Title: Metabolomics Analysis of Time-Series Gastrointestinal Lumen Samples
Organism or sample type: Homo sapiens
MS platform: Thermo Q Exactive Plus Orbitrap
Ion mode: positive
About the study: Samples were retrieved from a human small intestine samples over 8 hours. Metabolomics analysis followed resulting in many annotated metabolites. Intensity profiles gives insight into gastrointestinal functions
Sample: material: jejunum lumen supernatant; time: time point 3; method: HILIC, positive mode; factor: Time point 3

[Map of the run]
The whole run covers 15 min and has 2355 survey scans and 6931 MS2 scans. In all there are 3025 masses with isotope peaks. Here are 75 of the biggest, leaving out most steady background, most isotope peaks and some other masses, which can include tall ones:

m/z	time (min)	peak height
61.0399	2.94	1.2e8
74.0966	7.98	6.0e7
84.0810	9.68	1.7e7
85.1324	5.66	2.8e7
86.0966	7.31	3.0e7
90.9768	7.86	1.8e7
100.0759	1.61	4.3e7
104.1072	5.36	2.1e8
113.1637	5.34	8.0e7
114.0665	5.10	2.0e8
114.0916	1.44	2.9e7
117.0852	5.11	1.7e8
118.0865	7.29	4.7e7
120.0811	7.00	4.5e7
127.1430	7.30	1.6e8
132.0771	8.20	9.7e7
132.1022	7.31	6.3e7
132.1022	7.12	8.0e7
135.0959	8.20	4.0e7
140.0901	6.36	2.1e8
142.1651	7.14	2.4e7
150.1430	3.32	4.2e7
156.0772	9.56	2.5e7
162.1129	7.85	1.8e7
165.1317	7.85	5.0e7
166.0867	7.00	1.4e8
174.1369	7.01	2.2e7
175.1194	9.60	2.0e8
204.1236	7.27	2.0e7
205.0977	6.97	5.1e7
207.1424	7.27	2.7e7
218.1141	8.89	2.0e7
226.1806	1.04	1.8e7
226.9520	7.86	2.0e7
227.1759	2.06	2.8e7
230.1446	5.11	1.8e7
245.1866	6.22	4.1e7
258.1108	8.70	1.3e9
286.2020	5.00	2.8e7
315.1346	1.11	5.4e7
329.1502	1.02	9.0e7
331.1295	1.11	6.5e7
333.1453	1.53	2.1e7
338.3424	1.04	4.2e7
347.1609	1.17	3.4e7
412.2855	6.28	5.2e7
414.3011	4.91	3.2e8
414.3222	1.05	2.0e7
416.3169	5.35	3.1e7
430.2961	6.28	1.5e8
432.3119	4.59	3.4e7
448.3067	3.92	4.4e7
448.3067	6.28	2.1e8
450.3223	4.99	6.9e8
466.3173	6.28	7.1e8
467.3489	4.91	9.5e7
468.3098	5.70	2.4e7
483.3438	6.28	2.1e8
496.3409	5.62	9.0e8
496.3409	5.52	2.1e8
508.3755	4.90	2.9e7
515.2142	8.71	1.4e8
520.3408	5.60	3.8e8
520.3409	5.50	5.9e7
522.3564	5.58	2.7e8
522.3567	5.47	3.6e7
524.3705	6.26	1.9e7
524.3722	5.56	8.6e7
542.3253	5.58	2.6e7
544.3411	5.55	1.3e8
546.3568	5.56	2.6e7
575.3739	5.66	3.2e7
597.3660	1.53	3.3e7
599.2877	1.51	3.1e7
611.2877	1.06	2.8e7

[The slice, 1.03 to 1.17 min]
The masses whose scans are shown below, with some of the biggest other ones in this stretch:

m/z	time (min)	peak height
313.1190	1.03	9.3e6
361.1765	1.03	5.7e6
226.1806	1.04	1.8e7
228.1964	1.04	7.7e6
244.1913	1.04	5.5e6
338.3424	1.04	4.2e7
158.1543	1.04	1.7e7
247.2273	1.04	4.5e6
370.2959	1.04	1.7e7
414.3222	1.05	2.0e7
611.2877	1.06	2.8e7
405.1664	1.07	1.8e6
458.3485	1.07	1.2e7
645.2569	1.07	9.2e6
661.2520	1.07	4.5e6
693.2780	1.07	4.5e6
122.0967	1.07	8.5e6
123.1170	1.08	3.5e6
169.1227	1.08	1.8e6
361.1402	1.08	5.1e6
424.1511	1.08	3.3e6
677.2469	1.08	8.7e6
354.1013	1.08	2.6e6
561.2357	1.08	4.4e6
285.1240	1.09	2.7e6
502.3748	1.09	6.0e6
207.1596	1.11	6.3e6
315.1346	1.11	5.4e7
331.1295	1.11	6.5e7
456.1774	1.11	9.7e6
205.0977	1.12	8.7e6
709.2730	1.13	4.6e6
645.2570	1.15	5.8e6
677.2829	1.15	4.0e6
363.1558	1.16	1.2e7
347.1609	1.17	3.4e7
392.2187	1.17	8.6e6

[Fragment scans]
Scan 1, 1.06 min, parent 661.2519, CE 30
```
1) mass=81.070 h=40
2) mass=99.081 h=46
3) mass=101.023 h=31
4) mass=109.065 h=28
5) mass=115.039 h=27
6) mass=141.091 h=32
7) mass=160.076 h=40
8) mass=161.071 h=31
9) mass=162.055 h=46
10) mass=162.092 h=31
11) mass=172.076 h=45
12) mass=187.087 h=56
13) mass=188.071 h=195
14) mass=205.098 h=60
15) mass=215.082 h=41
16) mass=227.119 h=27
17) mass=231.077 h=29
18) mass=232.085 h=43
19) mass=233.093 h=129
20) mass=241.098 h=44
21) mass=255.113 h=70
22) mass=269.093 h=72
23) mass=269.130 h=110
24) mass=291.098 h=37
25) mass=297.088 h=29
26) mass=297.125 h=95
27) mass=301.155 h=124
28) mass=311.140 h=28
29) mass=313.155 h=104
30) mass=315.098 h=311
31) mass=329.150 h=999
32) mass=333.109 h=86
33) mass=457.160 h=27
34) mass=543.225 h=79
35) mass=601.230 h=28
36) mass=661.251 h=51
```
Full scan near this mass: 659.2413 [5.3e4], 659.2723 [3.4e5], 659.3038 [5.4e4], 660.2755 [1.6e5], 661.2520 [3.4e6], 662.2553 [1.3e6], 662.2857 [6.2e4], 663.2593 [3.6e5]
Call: Candidate ion formulas, none certain: C34H37N4O10+, score 0.19. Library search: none.

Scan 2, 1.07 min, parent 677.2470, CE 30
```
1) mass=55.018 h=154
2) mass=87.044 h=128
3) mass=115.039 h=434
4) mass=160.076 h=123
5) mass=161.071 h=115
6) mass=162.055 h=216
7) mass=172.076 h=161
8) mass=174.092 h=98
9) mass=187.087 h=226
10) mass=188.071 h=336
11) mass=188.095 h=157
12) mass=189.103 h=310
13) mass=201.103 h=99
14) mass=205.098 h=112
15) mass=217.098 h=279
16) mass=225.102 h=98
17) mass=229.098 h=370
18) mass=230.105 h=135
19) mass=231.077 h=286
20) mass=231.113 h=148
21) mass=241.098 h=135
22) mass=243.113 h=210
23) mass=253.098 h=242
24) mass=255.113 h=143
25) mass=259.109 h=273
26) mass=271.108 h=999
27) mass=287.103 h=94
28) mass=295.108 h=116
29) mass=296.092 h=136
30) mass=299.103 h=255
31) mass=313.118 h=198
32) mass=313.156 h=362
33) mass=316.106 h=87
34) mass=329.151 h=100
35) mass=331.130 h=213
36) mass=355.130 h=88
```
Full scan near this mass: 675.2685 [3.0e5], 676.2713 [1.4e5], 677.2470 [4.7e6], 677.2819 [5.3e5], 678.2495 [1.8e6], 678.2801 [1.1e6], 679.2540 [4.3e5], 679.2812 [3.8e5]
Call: Small ions: 115.039 C5H7O3+, 87.044 C4H7O2+, 55.018 C3H3O+. Candidate ion formulas, none certain: C34H37N4O11+, score 0.25. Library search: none.

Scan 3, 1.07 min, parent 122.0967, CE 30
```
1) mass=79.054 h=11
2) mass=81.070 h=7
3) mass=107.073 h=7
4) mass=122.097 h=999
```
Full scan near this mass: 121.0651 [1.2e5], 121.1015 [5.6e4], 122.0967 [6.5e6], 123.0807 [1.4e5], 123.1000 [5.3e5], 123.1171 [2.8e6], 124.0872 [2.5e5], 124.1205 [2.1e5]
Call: Composition C8H12N+; not identified further. Estimated probability 1.00.
Peak assignments:
122.097: C8H12N+ precursor
107.073: C7H9N+•
81.070: C6H9+ (C2H3N lost)
79.054: C6H7+ (C2H5N lost)

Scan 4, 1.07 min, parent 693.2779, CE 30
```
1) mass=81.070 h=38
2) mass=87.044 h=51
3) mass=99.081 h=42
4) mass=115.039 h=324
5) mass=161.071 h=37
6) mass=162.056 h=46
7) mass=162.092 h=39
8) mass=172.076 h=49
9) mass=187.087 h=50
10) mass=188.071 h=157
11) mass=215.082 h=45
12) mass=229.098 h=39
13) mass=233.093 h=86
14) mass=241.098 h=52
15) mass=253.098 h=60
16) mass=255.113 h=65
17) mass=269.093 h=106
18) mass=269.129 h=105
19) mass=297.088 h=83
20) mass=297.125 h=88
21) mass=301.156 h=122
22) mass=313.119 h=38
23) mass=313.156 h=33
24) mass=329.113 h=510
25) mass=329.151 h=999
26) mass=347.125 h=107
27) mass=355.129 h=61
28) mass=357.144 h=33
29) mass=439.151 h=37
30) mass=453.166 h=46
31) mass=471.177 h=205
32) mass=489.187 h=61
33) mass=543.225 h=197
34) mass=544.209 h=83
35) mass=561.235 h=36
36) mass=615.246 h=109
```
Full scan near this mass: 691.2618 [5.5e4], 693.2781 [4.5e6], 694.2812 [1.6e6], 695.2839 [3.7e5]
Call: Small ions: 115.039 C5H7O3+, 87.044 C4H7O2+. Formula: undetermined. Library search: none.

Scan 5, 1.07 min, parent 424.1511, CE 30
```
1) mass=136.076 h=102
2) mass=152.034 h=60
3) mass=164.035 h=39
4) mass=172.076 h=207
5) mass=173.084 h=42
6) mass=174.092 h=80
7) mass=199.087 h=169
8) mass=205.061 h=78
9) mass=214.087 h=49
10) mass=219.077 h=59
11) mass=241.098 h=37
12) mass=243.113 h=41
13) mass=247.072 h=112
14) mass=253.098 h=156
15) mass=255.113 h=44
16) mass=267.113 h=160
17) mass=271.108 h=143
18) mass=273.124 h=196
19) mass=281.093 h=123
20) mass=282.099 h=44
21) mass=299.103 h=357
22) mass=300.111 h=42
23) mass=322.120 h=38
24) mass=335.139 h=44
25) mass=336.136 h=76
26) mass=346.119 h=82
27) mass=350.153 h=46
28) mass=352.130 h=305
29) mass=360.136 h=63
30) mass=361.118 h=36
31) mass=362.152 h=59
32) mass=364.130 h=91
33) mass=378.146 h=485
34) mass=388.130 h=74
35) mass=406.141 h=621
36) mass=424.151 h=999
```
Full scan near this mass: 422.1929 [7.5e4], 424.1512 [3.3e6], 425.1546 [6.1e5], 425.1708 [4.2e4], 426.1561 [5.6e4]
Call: Composition C22H22N3O6+; not identified further. Estimated probability 0.99.
Peak assignments:
424.151: C22H22N3O6+ precursor
406.141: C22H20N3O5+ (H2O lost)
388.130: C22H18N3O4+ (2 H2O lost)
378.146: C21H20N3O4+ (CH2O2 lost)
364.130: C20H18N3O4+ (C2H4O2 lost)
360.136: C21H18N3O3+ (CH2O2 + H2O lost)
352.130: C19H18N3O4+ (C3H4O2 lost)
346.119: C20H16N3O3+ (C2H6O3 lost)
336.136: C19H18N3O3+ (C3H4O3 lost)
335.139: C20H19N2O3+ (C2H3NO3 lost)
322.120: C18H16N3O3+ (C4H6O3 lost)
299.103: C16H15N2O4+ (C6H7NO2 lost)
281.093: C16H13N2O3+ (C6H9NO3 lost)
273.124: C15H17N2O3+ (C7H5NO3 lost)
271.108: C15H15N2O3+ (C7H7NO3 lost)
267.113: C16H15N2O2+ (C6H7NO4 lost)
255.113: C15H15N2O2+ (C7H7NO4 lost)
253.098: C15H13N2O2+ (C7H9NO4 lost)
247.072: C12H11N2O4+ (C10H11NO2 lost)
243.113: C14H15N2O2+ (C8H7NO4 lost)
241.098: C14H13N2O2+ (C8H9NO4 lost)
219.077: C11H11N2O3+
214.087: C13H12NO2+
205.061: C10H9N2O3+
199.087: C12H11N2O+
174.092: C11H12NO+
172.076: C11H10NO+
164.035: C8H6NO3+
152.034: C7H6NO3+
136.076: C8H10NO+

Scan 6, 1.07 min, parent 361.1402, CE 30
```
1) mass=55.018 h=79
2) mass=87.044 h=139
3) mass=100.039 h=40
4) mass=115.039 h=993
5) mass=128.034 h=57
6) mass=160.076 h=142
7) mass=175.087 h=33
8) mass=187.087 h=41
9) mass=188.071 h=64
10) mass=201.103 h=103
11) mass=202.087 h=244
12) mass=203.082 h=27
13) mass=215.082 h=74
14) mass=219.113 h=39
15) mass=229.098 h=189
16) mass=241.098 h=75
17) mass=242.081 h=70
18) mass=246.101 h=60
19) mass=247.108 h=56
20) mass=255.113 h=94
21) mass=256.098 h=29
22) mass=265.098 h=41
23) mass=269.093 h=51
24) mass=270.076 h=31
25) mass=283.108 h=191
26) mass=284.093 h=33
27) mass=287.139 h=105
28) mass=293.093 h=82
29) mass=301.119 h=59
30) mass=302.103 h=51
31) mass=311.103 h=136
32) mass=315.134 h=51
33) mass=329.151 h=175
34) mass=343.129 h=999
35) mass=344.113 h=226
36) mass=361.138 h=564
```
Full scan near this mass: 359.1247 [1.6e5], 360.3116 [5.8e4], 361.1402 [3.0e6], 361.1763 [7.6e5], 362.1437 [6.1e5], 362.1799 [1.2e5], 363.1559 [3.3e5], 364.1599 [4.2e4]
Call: Composition C18H21N2O6+; not identified further. Estimated probability 0.95.
Peak assignments:
361.138: C18H21N2O6+ precursor
344.113: C18H18NO6+ (NH3 lost)
343.129: C18H19N2O5+ (H2O lost)
315.134: C17H19N2O4+ (CH2O2 lost)
311.103: C17H15N2O4+
302.103: C16H16NO5+ (C2H5NO lost)
301.119: C16H17N2O4+ (C2H4O2 lost)
293.093: C17H13N2O3+
287.139: C16H19N2O3+ (C2H2O3 lost)
283.108: C16H15N2O3+ (C2H6O3 lost)
269.093: C15H13N2O3+ (C3H8O3 lost)
265.098: C16H13N2O2+
255.113: C15H15N2O2+ (C3H6O4 lost)
247.108: C13H15N2O3+ (C5H6O3 lost)
242.081: C14H12NO3+ (C4H9NO3 lost)
241.098: C14H13N2O2+ (C4H8O4 lost)
229.098: C13H13N2O2+ (C5H8O4 lost)
215.082: C12H11N2O2+ (C6H10O4 lost)
202.087: C12H12NO2+ (C6H9NO4 lost)
201.103: C12H13N2O+ (C6H8O5 lost)
188.071: C11H10NO2+ (C7H11NO4 lost)
187.087: C11H11N2O+ (C7H10O5 lost)
160.076: C10H10NO+
128.034: C5H6NO3+
115.039: C5H7O3+
87.044: C4H7O2+
55.018: C3H3O+

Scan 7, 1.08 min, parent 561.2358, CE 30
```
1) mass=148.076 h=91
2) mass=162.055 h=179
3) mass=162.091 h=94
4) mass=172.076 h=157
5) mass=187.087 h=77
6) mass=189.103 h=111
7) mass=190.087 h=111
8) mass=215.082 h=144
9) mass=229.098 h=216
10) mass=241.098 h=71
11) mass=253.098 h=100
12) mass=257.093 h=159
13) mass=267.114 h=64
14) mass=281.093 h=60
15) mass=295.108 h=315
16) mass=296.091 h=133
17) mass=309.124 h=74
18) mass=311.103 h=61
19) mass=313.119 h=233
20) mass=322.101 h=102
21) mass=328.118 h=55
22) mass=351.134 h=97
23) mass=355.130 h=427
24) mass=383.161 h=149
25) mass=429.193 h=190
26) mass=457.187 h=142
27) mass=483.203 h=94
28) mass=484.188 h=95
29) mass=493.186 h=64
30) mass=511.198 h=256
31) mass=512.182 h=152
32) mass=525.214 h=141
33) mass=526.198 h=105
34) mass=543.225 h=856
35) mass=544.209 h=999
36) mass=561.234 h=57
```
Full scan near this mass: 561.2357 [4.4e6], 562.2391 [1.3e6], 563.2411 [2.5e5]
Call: Tentative composition C30H33N4O7+. Estimated probability 0.53.
Peak assignments:
561.234: C30H33N4O7+ precursor
544.209: C30H30N3O7+ (NH3 lost)
543.225: C30H31N4O6+ (H2O lost)
526.198: C30H28N3O6+ (H2O + NH3 lost)
525.214: C30H29N4O5+ (2 H2O lost)
512.182: C29H26N3O6+
511.198: C29H27N4O5+
484.188: C28H26N3O5+ (C2H7NO2 lost)
483.203: C28H27N4O4+ (C2H6O3 lost)
457.187: C26H25N4O4+ (C4H8O3 lost)
429.193: C25H25N4O3+ (C5H8O4 lost)
383.161: C21H23N2O5+ (C9H10N2O2 lost)
355.130: C19H19N2O5+
313.119: C17H17N2O4+
311.103: C17H15N2O4+
309.124: C18H17N2O3+
296.091: C15H12N4O3+•
295.108: C17H15N2O3+
281.093: C16H13N2O3+
267.114: C16H15N2O2+
257.093: C14H13N2O3+
253.098: C15H13N2O2+
241.098: C14H13N2O2+
229.098: C13H13N2O2+
215.082: C12H11N2O2+
190.087: C11H12NO2+
189.103: C11H13N2O+
187.087: C11H11N2O+
172.076: C11H10NO+
162.091: C10H12NO+
162.055: C9H8NO2+
148.076: C9H10NO+

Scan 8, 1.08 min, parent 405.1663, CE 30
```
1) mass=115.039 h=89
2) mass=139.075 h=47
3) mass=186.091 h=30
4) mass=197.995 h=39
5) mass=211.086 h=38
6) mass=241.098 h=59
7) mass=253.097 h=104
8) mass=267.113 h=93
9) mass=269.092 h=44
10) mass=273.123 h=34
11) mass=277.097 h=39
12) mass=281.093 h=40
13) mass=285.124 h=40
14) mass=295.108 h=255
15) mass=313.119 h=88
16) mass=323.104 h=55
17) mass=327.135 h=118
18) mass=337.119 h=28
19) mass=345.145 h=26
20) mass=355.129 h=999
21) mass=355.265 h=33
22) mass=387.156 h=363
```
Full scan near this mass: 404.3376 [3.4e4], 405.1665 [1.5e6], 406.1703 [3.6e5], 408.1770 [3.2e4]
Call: Tentative composition C20H25N2O7+. Estimated probability 0.55.
Structure candidates for C20H24N2O7 [M+H]+, most likely first:
0.14 COC(=O)C1=C(C)NC(C)=C(C(=O)OCC(C)(C)O)C1c1ccccc1[N+](=O)[O-]
0.86 something else
Peak assignments:
387.156: C20H23N2O6+ (H2O lost)
355.129: C19H19N2O5+
327.135: C18H19N2O4+ (C2H6O3 lost)
323.104: C18H15N2O4+
313.119: C17H17N2O4+ (C3H8O3 lost)
295.108: C17H15N2O3+
285.124: C16H17N2O3+ (C4H8O4 lost)
269.092: C15H13N2O3+ (C5H12O4 lost)
267.113: C16H15N2O2+ (C4H10O5 lost)
253.097: C15H13N2O2+ (C5H12O5 lost)
241.098: C14H13N2O2+ (C6H12O5 lost)
139.075: C8H11O2+
115.039: C5H7O3+

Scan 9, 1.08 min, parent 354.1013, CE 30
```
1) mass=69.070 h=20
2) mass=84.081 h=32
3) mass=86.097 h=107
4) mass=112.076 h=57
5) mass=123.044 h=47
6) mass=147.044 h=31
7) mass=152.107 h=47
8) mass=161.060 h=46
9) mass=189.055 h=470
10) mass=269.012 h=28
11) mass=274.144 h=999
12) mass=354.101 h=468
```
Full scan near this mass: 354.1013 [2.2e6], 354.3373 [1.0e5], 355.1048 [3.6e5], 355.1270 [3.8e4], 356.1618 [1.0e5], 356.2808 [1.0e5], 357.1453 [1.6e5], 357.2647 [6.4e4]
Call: Likely formula C16H19NO6S ([M+H]+, ion C16H20NO6S+). Estimated probability 0.97.
Structure candidates for C16H19NO6S [M+H]+, most likely first:
0.08 O=C(C=CC=Cc1ccc(O)c(OS(=O)(=O)O)c1)N1CCCCC1 (in silico)
0.07 O=C(C=CC=Cc1ccc(OS(=O)(=O)O)c(O)c1)N1CCCCC1 (in silico)
0.85 something else
Peak assignments:
354.101: C16H20NO6S+ precursor
274.144: C16H20NO3+ (SO3 lost)
189.055: C11H9O3+ (C5H11NO3S lost)
161.060: C10H9O2+ (C6H11NO4S lost)
152.107: C9H14NO+
123.044: C7H7O2+
112.076: C6H10NO+
86.097: C5H12N+

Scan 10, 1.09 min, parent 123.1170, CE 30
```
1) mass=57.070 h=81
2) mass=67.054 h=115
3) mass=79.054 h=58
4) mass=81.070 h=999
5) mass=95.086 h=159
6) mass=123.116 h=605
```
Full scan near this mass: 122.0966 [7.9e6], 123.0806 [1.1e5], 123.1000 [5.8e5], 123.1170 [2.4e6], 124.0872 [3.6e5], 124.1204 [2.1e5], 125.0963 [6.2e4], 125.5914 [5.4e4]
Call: Composition C9H15+; not identified further. Estimated probability 1.00.
Peak assignments:
123.116: C9H15+ precursor
95.086: C7H11+ (C2H4 lost)
81.070: C6H9+ (C3H6 lost)
79.054: C6H7+ (C3H8 lost)
67.054: C5H7+ (C4H8 lost)
57.070: C4H9+ (C5H6 lost)

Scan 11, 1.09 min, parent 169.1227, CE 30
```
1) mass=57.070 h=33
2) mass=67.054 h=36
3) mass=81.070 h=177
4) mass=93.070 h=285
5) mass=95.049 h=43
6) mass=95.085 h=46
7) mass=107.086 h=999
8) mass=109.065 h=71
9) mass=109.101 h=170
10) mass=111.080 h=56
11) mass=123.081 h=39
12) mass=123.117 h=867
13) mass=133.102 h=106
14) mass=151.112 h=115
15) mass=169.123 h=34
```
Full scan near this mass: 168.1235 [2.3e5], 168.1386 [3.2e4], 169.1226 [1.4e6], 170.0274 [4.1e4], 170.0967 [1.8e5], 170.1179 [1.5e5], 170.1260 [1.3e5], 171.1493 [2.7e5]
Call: Composition C10H17O2+; not identified further. Possibly formed in the source. Estimated probability 1.00.
Peak assignments:
169.123: C10H17O2+ precursor
151.112: C10H15O+ (H2O lost)
133.102: C10H13+ (2 H2O lost)
123.117: C9H15+ (CH2O2 lost)
111.080: C7H11O+ (C3H6O lost)
109.101: C8H13+ (C2H4O2 lost)
109.065: C7H9O+ (C3H8O lost)
107.086: C8H11+ (C2H6O2 lost)
95.085: C7H11+ (C3H6O2 lost)
95.049: C6H7O+ (C4H10O lost)
93.070: C7H9+ (C3H8O2 lost)
81.070: C6H9+ (C4H8O2 lost)

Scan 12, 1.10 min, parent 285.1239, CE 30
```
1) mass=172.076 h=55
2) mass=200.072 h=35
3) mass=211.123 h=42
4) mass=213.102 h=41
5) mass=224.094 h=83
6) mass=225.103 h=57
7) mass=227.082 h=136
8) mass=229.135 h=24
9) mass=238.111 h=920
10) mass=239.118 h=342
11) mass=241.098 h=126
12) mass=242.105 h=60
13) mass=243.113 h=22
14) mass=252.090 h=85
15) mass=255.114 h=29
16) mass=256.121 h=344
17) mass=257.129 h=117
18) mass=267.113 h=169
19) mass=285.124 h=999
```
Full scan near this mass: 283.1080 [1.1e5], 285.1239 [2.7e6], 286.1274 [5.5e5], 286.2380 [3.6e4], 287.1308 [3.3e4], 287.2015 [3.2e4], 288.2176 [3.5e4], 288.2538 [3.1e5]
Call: Likely formula C16H16N2O3 ([M+H]+, ion C16H17N2O3+). Estimated probability 0.91.
Peak assignments:
285.124: C16H17N2O3+ precursor
267.113: C16H15N2O2+ (H2O lost)
257.129: C15H17N2O2+ (CO lost)
256.121: C15H16N2O2+•
241.098: C14H13N2O2+ (C2H4O lost)
239.118: C15H15N2O+ (CH2O2 lost)
238.111: C15H14N2O+•
227.082: C13H11N2O2+ (C3H6O lost)
225.103: C14H13N2O+ (C2H4O2 lost)
213.102: C13H13N2O+ (C3H4O2 lost)
211.123: C14H15N2+ (C2H2O3 lost)
172.076: C11H10NO+ (C5H7NO2 lost)

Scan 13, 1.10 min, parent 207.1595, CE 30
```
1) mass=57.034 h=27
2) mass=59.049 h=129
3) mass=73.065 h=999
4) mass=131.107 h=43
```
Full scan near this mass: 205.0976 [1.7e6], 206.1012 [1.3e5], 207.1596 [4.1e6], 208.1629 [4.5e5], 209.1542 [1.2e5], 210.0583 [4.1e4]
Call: Likely formula C10H22O4 ([M+H]+, ion C10H23O4+). Estimated probability 0.99. Likely class: Organooxygen compounds.
Structure candidates for C10H22O4 [M+H]+, most likely first:
0.44 COCC(C)OCC(C)OCC(C)O
0.04 2-[2-(2-methoxypropoxy)propoxy]propan-1-ol, COC(C)COC(C)COC(C)CO
0.52 something else
Peak assignments:
131.107: C7H15O2+ (C3H8O2 lost)
73.065: C4H9O+ (C6H14O3 lost)
59.049: C3H7O+ (C7H16O3 lost)

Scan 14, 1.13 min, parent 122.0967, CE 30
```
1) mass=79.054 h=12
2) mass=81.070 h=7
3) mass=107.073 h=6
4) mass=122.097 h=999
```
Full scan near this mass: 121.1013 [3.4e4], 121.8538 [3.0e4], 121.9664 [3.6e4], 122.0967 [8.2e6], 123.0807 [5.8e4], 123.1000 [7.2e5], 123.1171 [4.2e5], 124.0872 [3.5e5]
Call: Composition C8H12N+; not identified further. Estimated probability 1.00.
Peak assignments:
122.097: C8H12N+ precursor
107.073: C7H9N+•
81.070: C6H9+ (C2H3N lost)
79.054: C6H7+ (C2H5N lost)

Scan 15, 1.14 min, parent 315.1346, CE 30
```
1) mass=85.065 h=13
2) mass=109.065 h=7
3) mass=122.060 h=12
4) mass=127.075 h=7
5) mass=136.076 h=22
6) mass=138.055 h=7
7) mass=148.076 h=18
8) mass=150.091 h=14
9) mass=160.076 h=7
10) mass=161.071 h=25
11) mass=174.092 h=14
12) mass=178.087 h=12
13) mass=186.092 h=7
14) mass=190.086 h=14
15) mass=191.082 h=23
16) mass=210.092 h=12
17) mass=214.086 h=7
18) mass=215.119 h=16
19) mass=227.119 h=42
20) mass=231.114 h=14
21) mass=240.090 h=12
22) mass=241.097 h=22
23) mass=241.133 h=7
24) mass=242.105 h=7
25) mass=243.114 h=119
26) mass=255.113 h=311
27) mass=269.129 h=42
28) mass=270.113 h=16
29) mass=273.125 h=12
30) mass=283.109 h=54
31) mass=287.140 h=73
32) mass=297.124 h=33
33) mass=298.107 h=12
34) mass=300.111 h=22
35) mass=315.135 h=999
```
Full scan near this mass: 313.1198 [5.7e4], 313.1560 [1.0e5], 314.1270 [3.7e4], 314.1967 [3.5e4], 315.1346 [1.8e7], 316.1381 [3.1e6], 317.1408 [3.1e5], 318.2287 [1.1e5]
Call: Composition C17H19N2O4+; not identified further. Estimated probability 0.97.
Peak assignments:
315.135: C17H19N2O4+ precursor
297.124: C17H17N2O3+ (H2O lost)
287.140: C16H19N2O3+ (CO lost)
283.109: C16H15N2O3+ (CH4O lost)
270.113: C16H16NO3+ (CH3NO lost)
269.129: C16H17N2O2+ (CH2O2 lost)
255.113: C15H15N2O2+ (C2H4O2 lost)
243.114: C14H15N2O2+ (C3H4O2 lost)
241.097: C14H13N2O2+ (C3H6O2 lost)
231.114: C13H15N2O2+ (C4H4O2 lost)
227.119: C14H15N2O+ (C3H4O3 lost)
215.119: C13H15N2O+ (C4H4O3 lost)
191.082: C10H11N2O2+ (C7H8O2 lost)
190.086: C11H12NO2+ (C6H7NO2 lost)
174.092: C11H12NO+ (C6H7NO3 lost)
161.071: C9H9N2O+ (C8H10O3 lost)
150.091: C9H12NO+ (C8H7NO3 lost)
148.076: C9H10NO+ (C8H9NO3 lost)
136.076: C8H10NO+ (C9H9NO3 lost)
85.065: C5H9O+

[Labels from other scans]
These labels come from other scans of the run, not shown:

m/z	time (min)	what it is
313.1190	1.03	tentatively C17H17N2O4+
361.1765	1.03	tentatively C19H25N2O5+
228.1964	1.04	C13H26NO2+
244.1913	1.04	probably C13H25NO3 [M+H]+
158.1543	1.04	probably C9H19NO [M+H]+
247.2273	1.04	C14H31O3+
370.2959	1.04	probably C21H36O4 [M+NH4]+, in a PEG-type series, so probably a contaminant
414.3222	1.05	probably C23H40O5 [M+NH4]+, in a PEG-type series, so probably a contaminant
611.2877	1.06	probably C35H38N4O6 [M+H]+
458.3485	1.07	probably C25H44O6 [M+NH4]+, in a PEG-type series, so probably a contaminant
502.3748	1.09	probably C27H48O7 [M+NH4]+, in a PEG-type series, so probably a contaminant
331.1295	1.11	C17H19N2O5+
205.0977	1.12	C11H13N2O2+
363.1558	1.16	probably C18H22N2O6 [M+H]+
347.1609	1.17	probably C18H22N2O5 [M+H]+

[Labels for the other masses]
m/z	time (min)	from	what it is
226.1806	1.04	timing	probably [M+H-H2O]+ of the molecule that gives 244.1913 (C13H25NO3)
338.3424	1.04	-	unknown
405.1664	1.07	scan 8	tentatively C20H25N2O7+
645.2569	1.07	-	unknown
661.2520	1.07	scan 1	unknown
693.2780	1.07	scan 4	unknown
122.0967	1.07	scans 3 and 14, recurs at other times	C8H12N+ (perhaps background, or a peak's tail)
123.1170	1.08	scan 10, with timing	C9H15+, probably an in-source fragment of the molecule that gives 169.1227 (C10H17O2+)
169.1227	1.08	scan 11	C10H17O2+
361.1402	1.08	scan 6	C18H21N2O6+
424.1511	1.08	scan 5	C22H22N3O6+
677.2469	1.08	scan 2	unknown
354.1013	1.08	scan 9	probably C16H19NO6S [M+H]+
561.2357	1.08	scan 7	tentatively C30H33N4O7+
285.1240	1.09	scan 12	probably C16H16N2O3 [M+H]+
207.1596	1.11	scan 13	probably C10H22O4 [M+H]+
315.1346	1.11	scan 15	C17H19N2O4+
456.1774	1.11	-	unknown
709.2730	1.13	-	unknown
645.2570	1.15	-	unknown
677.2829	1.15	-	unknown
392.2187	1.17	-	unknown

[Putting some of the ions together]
- At 1.04 min, 2 masses probably come from one molecule, C13H25NO3: 244.1913 [M+H]+ and 226.1806 [M+H-H2O]+.